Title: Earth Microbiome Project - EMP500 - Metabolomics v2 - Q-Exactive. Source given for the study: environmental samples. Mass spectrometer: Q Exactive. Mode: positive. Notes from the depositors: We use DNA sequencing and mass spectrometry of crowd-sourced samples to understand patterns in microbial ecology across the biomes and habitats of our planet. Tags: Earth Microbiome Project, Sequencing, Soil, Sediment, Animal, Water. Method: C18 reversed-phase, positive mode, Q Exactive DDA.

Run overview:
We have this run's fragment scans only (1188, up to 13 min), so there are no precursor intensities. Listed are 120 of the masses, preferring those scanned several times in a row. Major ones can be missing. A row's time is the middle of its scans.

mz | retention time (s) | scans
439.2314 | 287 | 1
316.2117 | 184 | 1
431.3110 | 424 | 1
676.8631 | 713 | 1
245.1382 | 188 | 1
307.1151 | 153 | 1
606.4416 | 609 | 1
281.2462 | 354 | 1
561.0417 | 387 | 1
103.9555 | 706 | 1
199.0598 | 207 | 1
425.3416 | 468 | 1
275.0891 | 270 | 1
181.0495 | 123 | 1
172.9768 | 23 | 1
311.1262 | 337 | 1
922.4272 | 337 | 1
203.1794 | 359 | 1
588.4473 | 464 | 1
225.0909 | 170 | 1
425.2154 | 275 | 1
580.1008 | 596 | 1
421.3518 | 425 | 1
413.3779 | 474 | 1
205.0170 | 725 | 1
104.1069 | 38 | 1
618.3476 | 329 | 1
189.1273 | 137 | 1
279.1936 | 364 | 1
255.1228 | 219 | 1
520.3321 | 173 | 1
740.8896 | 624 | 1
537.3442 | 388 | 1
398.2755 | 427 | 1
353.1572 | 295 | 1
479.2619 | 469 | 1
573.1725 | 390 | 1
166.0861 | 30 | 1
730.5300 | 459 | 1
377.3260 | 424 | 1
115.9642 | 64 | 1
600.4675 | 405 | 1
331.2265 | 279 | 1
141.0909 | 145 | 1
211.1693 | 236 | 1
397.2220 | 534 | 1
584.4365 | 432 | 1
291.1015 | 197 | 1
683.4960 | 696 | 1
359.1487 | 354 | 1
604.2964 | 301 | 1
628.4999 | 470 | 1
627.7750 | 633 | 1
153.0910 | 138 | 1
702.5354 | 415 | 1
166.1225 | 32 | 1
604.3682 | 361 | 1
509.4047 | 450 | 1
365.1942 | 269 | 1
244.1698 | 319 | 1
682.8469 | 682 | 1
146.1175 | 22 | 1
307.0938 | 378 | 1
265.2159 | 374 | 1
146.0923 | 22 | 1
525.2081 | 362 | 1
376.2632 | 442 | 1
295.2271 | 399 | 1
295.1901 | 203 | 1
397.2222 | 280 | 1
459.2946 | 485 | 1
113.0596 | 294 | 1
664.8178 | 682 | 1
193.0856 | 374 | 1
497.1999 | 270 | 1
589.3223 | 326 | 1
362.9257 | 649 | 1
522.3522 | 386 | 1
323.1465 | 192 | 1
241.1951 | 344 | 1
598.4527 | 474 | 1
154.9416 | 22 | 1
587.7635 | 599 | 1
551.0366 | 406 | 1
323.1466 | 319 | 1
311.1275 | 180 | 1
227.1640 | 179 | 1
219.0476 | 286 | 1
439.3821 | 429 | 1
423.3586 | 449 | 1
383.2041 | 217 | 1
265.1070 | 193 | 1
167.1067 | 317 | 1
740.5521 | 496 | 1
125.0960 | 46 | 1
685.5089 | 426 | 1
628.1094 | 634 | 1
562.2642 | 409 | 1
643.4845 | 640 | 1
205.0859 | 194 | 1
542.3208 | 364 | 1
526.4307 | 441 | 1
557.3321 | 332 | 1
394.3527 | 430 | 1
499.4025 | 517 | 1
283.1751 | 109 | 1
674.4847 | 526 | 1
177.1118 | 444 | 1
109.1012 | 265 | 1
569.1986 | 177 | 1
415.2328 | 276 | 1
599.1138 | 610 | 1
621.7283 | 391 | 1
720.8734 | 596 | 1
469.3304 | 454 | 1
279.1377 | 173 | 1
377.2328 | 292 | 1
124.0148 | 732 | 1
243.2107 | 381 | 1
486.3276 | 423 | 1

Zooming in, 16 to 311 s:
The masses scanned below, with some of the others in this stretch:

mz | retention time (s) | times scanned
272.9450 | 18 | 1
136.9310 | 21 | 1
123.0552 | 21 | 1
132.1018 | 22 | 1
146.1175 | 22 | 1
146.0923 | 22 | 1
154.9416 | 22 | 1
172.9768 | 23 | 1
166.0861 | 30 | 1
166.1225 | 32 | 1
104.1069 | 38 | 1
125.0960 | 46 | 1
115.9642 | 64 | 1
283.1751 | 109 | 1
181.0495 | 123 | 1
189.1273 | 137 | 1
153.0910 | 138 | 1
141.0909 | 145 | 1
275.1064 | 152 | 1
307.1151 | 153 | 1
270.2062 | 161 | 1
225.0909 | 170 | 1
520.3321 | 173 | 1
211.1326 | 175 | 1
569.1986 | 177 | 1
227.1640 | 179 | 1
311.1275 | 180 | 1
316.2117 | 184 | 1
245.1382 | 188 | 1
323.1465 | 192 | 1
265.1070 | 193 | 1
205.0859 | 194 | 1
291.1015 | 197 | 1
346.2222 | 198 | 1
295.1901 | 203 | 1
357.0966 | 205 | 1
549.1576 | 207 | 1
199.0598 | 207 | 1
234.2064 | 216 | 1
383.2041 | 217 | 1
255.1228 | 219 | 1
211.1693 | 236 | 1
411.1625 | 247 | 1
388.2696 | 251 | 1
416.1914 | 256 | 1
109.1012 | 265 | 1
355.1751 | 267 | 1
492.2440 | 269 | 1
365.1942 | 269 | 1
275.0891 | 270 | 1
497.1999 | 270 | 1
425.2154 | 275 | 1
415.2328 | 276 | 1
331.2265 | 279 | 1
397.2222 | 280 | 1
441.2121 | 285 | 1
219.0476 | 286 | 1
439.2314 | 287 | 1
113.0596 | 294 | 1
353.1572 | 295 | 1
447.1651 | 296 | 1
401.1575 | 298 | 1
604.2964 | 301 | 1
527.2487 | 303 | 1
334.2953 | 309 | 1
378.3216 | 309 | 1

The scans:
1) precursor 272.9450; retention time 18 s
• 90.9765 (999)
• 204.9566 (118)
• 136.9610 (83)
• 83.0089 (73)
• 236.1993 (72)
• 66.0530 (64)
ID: Reads as inorganic or metal-containing ion.

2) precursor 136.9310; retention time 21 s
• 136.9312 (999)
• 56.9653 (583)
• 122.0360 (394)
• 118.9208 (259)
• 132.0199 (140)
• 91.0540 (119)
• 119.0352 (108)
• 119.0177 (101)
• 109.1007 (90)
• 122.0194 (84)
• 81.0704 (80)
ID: Neutral losses: H2O to 118.9208, HPO3 to 56.9653.

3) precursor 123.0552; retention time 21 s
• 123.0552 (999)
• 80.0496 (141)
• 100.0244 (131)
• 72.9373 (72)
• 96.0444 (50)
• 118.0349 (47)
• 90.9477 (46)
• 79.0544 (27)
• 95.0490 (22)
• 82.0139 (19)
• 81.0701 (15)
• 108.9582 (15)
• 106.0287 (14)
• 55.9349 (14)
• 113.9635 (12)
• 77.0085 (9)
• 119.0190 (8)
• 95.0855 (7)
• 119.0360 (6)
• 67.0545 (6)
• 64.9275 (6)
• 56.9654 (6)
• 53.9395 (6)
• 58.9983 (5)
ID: Composition C6H7N2O+; not identified further. This scan alone may not settle the call.

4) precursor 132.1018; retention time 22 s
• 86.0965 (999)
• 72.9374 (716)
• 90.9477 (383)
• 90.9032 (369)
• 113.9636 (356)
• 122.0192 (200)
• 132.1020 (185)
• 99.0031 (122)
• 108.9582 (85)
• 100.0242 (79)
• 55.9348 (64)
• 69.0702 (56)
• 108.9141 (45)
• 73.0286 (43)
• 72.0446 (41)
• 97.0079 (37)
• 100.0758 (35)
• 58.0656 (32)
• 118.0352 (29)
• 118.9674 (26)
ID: [M+H]+ of C6H13NO2; a weak lead is Leucine, CC(C)CC(N)C(=O)O or something close to it. Much of the strong signal is not assigned to this ion.

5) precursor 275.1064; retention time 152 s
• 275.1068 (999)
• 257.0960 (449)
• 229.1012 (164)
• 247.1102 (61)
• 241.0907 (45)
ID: Ion C19H15O2+, likely [M+H]+ of C19H14O2; structure open.
Annotated peaks: 275.1068 = C19H15O2+ (precursor) | 257.0960 = C19H13O+ loss of H2O | 229.1012 = C18H13+ loss of CH2O2

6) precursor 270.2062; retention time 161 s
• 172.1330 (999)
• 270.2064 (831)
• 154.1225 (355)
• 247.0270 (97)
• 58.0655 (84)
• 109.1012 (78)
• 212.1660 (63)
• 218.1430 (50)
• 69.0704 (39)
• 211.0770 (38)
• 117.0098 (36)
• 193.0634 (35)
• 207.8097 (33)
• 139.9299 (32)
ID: Ion C15H28NO3+, likely [M+H]+ of C15H27NO3; structure open.
Annotated peaks: 270.2064 = C15H28NO3+ (precursor) | 172.1330 = C9H18NO2+ loss of C6H10O | 154.1225 = C9H16NO+ | 109.1012 = C8H13+ | 58.0655 = C3H8N+

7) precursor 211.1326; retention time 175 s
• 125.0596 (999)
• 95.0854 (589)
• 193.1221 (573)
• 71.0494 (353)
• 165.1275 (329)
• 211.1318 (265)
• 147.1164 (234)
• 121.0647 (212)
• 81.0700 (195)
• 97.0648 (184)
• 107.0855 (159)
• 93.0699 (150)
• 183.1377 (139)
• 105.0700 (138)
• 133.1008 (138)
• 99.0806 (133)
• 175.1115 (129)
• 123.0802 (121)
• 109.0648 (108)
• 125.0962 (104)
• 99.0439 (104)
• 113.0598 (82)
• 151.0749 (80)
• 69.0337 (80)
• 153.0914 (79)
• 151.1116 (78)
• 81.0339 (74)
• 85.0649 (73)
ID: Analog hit: 2-(6-hydroxy-6-methyloctyl)-2H-furan-5-one | CCC(C)(O)CCCCCC1C=CC(=O)O1 | [M+H-H2O]+ | delta +1.9793 | +O -CH2. That gives C12H19O3+. The link is tentative.
Annotated peaks: 211.1318 = C12H19O3+ (precursor) | 193.1221 = C12H17O2+ loss of H2O | 175.1115 = C12H15O+ loss of 2 H2O | 165.1275 = C11H17O+ loss of CH2O2 | 153.0914 = C9H13O2+ loss of C3H6O | 151.1116 = C10H15O+ loss of C2H4O2 | 151.0749 = C9H11O2+ loss of C3H8O | 147.1164 = C11H15+ loss of CH2O2 + H2O | 133.1008 = C10H13+ loss of C2H6O3 | 125.0962 = C8H13O+ loss of C4H6O2 | 125.0596 = C7H9O2+ loss of C5H10O | 123.0802 = C8H11O+ loss of C4H8O2 | 121.0647 = C8H9O+ loss of C4H10O2 | 113.0598 = C6H9O2+ loss of C6H10O | 109.0648 = C7H9O+ | 107.0855 = C8H11+ | 105.0700 = C8H9+ | 99.0806 = C6H11O+ | 99.0439 = C5H7O2+ | 97.0648 = C6H9O+ | 95.0854 = C7H11+ | 93.0699 = C7H9+ | 85.0649 = C5H9O+ | 81.0700 = C6H9+ | 81.0339 = C5H5O+ | 71.0494 = C4H7O+ | 69.0337 = C4H5O+

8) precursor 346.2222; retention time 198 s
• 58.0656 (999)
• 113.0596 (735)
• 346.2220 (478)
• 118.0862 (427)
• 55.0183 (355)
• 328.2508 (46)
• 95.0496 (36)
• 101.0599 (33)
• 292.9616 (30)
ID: Ion formula probably C17H32NO6+.
Annotated peaks: 346.2220 = C17H32NO6+ (precursor) | 118.0862 = C5H12NO2+ | 113.0596 = C6H9O2+ | 58.0656 = C3H8N+ | 55.0183 = C3H3O+

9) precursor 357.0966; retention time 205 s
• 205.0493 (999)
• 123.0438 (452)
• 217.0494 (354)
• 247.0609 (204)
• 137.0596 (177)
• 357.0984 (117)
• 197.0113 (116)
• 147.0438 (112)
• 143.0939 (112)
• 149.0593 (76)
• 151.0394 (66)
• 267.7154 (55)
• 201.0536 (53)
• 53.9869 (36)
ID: Ion C19H17O7+, likely [M+H]+ of C19H16O7; structure open. Likely class: Flavonoids.
Annotated peaks: 357.0984 = C19H17O7+ (precursor) | 247.0609 = C13H11O5+ | 217.0494 = C12H9O4+ | 205.0493 = C11H9O4+ | 201.0536 = C12H9O3+ | 151.0394 = C8H7O3+ | 149.0593 = C9H9O2+ | 147.0438 = C9H7O2+ | 137.0596 = C8H9O2+ | 123.0438 = C7H7O2+

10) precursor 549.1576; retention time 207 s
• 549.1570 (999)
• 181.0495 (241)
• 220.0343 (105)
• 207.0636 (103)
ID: Ion formula probably C24H30NaO13+.
Annotated peaks: 549.1570 = C24H30NaO13+ (precursor) | 220.0343 = C9H9NaO5+• | 207.0636 = C9H12NaO4+ | 181.0495 = C9H9O4+
Ranked candidates for C24H30O13 [M+Na]+: COc1cc(C(=O)OCC2OC(Oc3cc(OC)c(OC)c(OC)c3)C(O)C(O)C2O)cc(OC)c1O: 37% | something else: 63%

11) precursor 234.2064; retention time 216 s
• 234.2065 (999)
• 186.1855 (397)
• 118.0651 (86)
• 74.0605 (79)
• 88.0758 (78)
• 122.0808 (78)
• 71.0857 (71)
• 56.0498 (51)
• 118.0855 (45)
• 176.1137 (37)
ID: Composition C12H28NO3+; not identified further. Likely class: Organonitrogen compounds.
Annotated peaks: 234.2065 = C12H28NO3+ (precursor) | 186.1855 = C11H24NO+ loss of CH4O2 | 122.0808 = C4H12NO3+ | 118.0855 = C5H12NO2+ | 88.0758 = C4H10NO+ | 74.0605 = C3H8NO+ | 71.0857 = C5H11+ | 56.0498 = C3H6N+

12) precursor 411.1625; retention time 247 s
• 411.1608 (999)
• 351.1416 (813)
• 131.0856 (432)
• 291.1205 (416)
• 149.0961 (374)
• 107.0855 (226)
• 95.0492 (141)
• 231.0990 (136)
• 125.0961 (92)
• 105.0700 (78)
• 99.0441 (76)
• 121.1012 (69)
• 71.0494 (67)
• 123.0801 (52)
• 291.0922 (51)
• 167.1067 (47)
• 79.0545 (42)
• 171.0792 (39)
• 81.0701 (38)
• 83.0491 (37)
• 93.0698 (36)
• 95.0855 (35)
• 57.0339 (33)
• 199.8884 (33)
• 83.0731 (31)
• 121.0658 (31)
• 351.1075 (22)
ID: Ion C18H28NaO9+, likely [M+Na]+ of C18H28O9; structure open.
Annotated peaks: 411.1608 = C18H28NaO9+ (precursor) | 351.1416 = C16H24NaO7+ loss of C2H4O2 | 291.1205 = C14H20NaO5+ | 231.0990 = C12H16NaO3+ | 167.1067 = C10H15O2+ | 149.0961 = C10H13O+ | 131.0856 = C10H11+ | 125.0961 = C8H13O+ | 123.0801 = C8H11O+ | 121.1012 = C9H13+ | 107.0855 = C8H11+ | 105.0700 = C8H9+ | 99.0441 = C5H7O2+ | 95.0855 = C7H11+ | 95.0492 = C6H7O+ | 93.0698 = C7H9+ | 83.0491 = C5H7O+ | 81.0701 = C6H9+ | 79.0545 = C6H7+ | 71.0494 = C4H7O+ | 57.0339 = C3H5O+

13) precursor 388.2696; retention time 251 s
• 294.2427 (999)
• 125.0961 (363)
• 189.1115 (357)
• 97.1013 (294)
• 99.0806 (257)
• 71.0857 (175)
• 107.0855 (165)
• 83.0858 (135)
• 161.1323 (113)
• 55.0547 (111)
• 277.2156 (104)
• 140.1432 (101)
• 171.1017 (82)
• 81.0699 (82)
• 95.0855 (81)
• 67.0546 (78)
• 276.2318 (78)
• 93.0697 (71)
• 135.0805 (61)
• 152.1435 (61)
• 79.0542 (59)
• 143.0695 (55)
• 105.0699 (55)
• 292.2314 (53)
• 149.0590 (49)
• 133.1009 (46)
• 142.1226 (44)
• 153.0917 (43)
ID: Composition C20H38NO6+; not identified further.
Annotated peaks: 294.2427 = C18H32NO2+ loss of C2H6O4 | 277.2156 = C18H29O2+ | 276.2318 = C18H30NO+ | 189.1115 = C9H17O4+ | 171.1017 = C9H15O3+ | 161.1323 = C12H17+ | 153.0917 = C9H13O2+ | 152.1435 = C10H18N+ | 149.0590 = C9H9O2+ | 143.0695 = C7H11O3+ | 142.1226 = C8H16NO+ | 140.1432 = C9H18N+ | 135.0805 = C9H11O+ | 133.1009 = C10H13+ | 125.0961 = C8H13O+ | 107.0855 = C8H11+ | 105.0699 = C8H9+ | 99.0806 = C6H11O+ | 97.1013 = C7H13+ | 95.0855 = C7H11+ | 93.0697 = C7H9+ | 83.0858 = C6H11+ | 81.0699 = C6H9+ | 79.0542 = C6H7+ | 71.0857 = C5H11+ | 67.0546 = C5H7+ | 55.0547 = C4H7+

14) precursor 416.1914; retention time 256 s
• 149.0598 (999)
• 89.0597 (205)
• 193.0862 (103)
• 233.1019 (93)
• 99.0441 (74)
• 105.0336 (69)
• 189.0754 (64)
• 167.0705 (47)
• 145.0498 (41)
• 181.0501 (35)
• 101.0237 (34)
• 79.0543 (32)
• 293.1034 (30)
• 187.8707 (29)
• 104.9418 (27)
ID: Ion C19H30NO9+, likely [M+NH4]+ of C19H26O9; structure open. Likely class: Benzene and substituted derivatives.
Annotated peaks: 233.1019 = C10H17O6+ | 193.0862 = C11H13O3+ | 189.0754 = C8H13O5+ | 167.0705 = C9H11O3+ | 149.0598 = C9H9O2+ | 145.0498 = C6H9O4+ | 105.0336 = C7H5O+ | 99.0441 = C5H7O2+ | 89.0597 = C4H9O2+
Ranked candidates for C19H26O9 [M+NH4]+: O=C(CCC(=O)OCCOCCOC(=O)c1ccccc1)OCCOCCO (in silico): 21% | something else: 79%

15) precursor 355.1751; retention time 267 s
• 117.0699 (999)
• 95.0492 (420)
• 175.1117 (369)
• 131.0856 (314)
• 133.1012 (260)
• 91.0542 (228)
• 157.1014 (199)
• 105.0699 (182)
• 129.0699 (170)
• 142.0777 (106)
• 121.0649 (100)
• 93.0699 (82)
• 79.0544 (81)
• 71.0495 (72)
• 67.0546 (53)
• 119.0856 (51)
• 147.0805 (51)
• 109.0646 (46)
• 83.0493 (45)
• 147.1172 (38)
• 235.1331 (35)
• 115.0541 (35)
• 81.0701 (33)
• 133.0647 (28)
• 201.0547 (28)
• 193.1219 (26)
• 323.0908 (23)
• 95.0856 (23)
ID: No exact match. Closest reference: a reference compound, CC(=O)CCC1=C(C)C(OC2OC(CO)C(O)C(O)C2O)C(O)CC1(C)C ([M+H-H2O]+ 371.2064), shifted by -16.0313 (-CH4). Ion formula C18H27O7+. The formula is firmer than the structure.
Annotated peaks: 193.1219 = C12H17O2+ | 175.1117 = C12H15O+ | 157.1014 = C12H13+ | 147.1172 = C11H15+ | 142.0777 = C11H10+• | 133.1012 = C10H13+ | 133.0647 = C9H9O+ | 131.0856 = C10H11+ | 129.0699 = C10H9+ | 119.0856 = C9H11+ | 117.0699 = C9H9+ | 115.0541 = C9H7+ | 109.0646 = C7H9O+ | 105.0699 = C8H9+ | 95.0856 = C7H11+ | 95.0492 = C6H7O+ | 93.0699 = C7H9+ | 91.0542 = C7H7+ | 81.0701 = C6H9+ | 79.0544 = C6H7+

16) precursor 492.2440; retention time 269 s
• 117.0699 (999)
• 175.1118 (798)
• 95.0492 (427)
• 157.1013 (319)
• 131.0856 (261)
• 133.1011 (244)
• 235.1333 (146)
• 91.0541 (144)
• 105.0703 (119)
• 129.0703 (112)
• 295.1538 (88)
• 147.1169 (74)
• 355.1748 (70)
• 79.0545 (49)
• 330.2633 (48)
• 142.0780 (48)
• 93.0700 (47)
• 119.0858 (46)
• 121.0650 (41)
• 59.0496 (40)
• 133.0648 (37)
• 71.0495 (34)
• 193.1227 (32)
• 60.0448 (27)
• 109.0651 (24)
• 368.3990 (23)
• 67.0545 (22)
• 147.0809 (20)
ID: Ion C22H38NO11+, likely [M+NH4]+ of C22H34O11; structure open.
Annotated peaks: 355.1748 = C18H27O7+ | 330.2633 = C18H36NO4+ | 295.1538 = C16H23O5+ | 235.1333 = C14H19O3+ | 175.1118 = C12H15O+ | 157.1013 = C12H13+ | 147.1169 = C11H15+ | 133.1011 = C10H13+ | 131.0856 = C10H11+ | 129.0703 = C10H9+ | 121.0650 = C8H9O+ | 119.0858 = C9H11+ | 117.0699 = C9H9+ | 105.0703 = C8H9+ | 95.0492 = C6H7O+ | 93.0700 = C7H9+ | 91.0541 = C7H7+ | 79.0545 = C6H7+ | 59.0496 = C3H7O+

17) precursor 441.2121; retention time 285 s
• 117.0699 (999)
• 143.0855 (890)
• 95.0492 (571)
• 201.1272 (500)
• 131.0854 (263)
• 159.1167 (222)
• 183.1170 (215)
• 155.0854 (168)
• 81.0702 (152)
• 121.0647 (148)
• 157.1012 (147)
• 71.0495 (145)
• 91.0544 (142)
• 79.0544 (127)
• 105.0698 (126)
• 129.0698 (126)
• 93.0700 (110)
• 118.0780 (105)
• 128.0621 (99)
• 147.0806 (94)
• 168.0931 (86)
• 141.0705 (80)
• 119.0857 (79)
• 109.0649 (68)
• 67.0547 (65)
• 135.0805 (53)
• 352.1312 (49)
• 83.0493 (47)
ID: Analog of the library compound (C=CC1(C)CC(OC(=O)C(=C)C(O)CO)C(C(=C)C(=O)OC)C(O)C1C(=C)CO); mass difference +30.0106, +CH2O. So [M+H]+ of C22H32O9. Treat the relationship as a lead only.
Annotated peaks: 201.1272 = C14H17O+ | 183.1170 = C14H15+ | 159.1167 = C12H15+ | 157.1012 = C12H13+ | 155.0854 = C12H11+ | 147.0806 = C10H11O+ | 143.0855 = C11H11+ | 141.0705 = C11H9+ | 135.0805 = C9H11O+ | 131.0854 = C10H11+ | 129.0698 = C10H9+ | 121.0647 = C8H9O+ | 119.0857 = C9H11+ | 117.0699 = C9H9+ | 109.0649 = C7H9O+ | 105.0698 = C8H9+ | 95.0492 = C6H7O+ | 93.0700 = C7H9+ | 91.0544 = C7H7+ | 81.0702 = C6H9+ | 79.0544 = C6H7+ | 67.0547 = C5H7+

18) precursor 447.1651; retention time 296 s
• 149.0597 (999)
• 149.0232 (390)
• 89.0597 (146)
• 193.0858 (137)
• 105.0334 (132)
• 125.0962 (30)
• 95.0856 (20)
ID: Ion formula probably C23H27O9+. Likely class: Benzene and substituted derivatives.
Annotated peaks: 193.0858 = C11H13O3+ | 149.0597 = C9H9O2+ | 149.0232 = C8H5O3+ | 105.0334 = C7H5O+ | 89.0597 = C4H9O2+

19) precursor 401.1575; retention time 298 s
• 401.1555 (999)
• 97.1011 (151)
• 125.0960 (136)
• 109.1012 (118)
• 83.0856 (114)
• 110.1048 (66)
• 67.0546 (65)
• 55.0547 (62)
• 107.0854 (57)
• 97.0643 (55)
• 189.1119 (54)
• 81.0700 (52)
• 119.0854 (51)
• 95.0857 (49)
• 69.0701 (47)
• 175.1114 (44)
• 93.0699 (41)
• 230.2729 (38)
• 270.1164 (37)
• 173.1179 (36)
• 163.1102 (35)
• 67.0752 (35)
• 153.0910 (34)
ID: By mass alone: 153.0910 C9H13O2+, 125.0960 C8H13O+, 119.0854 C9H11+, 109.1012 C8H13+, 107.0854 C8H11+, 97.1011 C7H13+, 97.0643 C6H9O+, 95.0857 C7H11+, 93.0699 C7H9+, 83.0856 C6H11+, 81.0700 C6H9+, 69.0701 C5H9+, 67.0546 C5H7+, 55.0547 C4H7+.

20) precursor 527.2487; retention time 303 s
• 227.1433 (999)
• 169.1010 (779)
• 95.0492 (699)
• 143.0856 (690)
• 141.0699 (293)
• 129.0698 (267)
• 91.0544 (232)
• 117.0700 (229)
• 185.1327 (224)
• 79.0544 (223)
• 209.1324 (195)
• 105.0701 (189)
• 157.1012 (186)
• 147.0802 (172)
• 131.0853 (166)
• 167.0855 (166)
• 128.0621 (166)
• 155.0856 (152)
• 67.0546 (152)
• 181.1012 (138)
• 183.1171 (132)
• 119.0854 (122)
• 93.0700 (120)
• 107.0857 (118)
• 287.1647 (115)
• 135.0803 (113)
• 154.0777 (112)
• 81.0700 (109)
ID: Composition C26H39O11+; not identified further.
Annotated peaks: 287.1647 = C18H23O3+ | 227.1433 = C16H19O+ | 209.1324 = C16H17+ | 185.1327 = C14H17+ | 183.1171 = C14H15+ | 181.1012 = C14H13+ | 169.1010 = C13H13+ | 167.0855 = C13H11+ | 157.1012 = C12H13+ | 155.0856 = C12H11+ | 154.0777 = C12H10+• | 147.0802 = C10H11O+ | 143.0856 = C11H11+ | 141.0699 = C11H9+ | 135.0803 = C9H11O+ | 131.0853 = C10H11+ | 129.0698 = C10H9+ | 128.0621 = C10H8+• | 119.0854 = C9H11+ | 117.0700 = C9H9+ | 107.0857 = C8H11+ | 105.0701 = C8H9+ | 95.0492 = C6H7O+ | 93.0700 = C7H9+ | 91.0544 = C7H7+ | 81.0700 = C6H9+ | 79.0544 = C6H7+ | 67.0546 = C5H7+

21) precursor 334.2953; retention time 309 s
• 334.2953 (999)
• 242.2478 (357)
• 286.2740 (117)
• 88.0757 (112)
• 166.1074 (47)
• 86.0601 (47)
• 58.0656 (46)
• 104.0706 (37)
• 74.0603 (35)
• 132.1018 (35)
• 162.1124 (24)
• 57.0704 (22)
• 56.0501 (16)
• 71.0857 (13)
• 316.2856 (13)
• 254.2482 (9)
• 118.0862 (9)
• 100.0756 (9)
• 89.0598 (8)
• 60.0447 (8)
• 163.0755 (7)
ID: Composition C18H40NO4+; not identified further. Likely class: Organonitrogen compounds.
Annotated peaks: 334.2953 = C18H40NO4+ (precursor) | 286.2740 = C17H36NO2+ loss of CH4O2 | 242.2478 = C15H32NO+ loss of C3H8O3 | 166.1074 = C6H16NO4+ | 162.1124 = C7H16NO3+ | 132.1018 = C6H14NO2+ | 104.0706 = C4H10NO2+ | 88.0757 = C4H10NO+ | 86.0601 = C4H8NO+ | 74.0603 = C3H8NO+ | 58.0656 = C3H8N+ | 57.0704 = C4H9+ | 56.0501 = C3H6N+

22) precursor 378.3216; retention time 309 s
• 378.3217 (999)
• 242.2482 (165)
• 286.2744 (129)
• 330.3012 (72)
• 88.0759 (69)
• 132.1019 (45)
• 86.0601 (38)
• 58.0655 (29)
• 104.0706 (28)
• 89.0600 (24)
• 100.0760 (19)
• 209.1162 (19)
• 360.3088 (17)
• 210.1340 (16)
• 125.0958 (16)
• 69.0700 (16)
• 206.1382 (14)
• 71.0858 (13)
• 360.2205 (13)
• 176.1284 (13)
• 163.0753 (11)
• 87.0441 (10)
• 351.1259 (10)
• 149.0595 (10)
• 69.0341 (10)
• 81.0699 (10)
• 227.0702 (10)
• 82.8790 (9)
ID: Composition C20H44NO5+; not identified further.
Annotated peaks: 378.3217 = C20H44NO5+ (precursor) | 330.3012 = C19H40NO3+ loss of CH4O2 | 286.2744 = C17H36NO2+ loss of C3H8O3 | 242.2482 = C15H32NO+ | 210.1340 = C8H20NO5+ | 206.1382 = C9H20NO4+ | 176.1284 = C8H18NO3+ | 132.1019 = C6H14NO2+ | 125.0958 = C8H13O+ | 104.0706 = C4H10NO2+ | 100.0760 = C5H10NO+ | 88.0759 = C4H10NO+ | 87.0441 = C4H7O2+ | 86.0601 = C4H8NO+ | 81.0699 = C6H9+ | 71.0858 = C5H11+ | 69.0700 = C5H9+ | 69.0341 = C4H5O+ | 58.0655 = C3H8N+

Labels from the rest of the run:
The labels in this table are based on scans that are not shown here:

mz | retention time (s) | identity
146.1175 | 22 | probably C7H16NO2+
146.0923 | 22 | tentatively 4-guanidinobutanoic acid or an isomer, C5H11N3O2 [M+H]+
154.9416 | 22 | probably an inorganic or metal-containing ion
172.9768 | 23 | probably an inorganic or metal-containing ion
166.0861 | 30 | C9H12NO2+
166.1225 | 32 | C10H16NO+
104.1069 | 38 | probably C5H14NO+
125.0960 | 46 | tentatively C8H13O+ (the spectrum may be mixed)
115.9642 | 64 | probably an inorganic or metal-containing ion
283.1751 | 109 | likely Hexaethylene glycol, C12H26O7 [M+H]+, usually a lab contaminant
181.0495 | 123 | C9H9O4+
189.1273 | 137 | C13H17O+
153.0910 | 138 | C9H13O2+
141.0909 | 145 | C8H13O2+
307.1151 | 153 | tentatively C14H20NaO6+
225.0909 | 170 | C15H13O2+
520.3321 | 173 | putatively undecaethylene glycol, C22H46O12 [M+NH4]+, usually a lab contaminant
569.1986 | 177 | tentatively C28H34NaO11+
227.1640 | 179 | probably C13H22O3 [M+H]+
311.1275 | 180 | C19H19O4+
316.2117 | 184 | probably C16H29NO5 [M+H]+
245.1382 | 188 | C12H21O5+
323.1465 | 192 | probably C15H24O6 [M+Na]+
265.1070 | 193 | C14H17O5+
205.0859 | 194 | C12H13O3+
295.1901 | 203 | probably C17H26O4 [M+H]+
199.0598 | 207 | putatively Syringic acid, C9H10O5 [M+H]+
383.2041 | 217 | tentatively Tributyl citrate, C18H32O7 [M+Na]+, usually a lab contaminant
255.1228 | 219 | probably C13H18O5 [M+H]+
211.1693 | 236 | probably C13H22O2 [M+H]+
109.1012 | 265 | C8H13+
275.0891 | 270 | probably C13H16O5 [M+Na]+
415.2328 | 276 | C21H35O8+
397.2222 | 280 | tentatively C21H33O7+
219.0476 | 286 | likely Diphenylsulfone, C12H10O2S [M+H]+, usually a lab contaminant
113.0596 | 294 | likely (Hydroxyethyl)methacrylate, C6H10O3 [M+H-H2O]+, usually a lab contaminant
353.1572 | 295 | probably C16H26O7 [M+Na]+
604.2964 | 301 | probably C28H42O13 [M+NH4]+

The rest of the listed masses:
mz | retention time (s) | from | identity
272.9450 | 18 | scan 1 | probably an inorganic or metal-containing ion
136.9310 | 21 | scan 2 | unassigned
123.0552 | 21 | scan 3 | probably C6H7N2O+
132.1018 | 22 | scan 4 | tentatively Leucine or an isomer, C6H13NO2 [M+H]+ (the spectrum may be mixed)
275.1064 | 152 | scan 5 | probably C19H14O2 [M+H]+
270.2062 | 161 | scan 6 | probably C15H27NO3 [M+H]+
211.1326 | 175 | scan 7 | C12H19O3+
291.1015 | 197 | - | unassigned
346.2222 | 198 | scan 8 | tentatively C17H32NO6+
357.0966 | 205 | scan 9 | probably C19H16O7 [M+H]+
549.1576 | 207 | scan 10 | tentatively C24H30NaO13+
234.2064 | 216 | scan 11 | C12H28NO3+
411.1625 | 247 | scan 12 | probably C18H28O9 [M+Na]+
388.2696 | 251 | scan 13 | C20H38NO6+
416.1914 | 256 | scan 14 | probably C19H26O9 [M+NH4]+
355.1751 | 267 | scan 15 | C18H27O7+
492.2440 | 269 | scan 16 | probably C22H34O11 [M+NH4]+
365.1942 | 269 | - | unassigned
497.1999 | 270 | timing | probably [M+Na]+ of the molecule that gives 492.2440 (C22H34O11)
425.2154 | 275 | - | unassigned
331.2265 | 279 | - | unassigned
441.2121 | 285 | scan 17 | probably C22H32O9 [M+H]+
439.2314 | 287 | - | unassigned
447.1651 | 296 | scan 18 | tentatively C23H27O9+
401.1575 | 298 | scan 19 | unassigned
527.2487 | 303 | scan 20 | C26H39O11+
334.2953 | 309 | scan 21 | C18H40NO4+
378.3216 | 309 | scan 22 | C20H44NO5+

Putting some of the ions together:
- At 269 s, 2 masses probably come from one molecule, C22H34O11: 492.2440 [M+NH4]+ and 497.1999 [M+Na]+.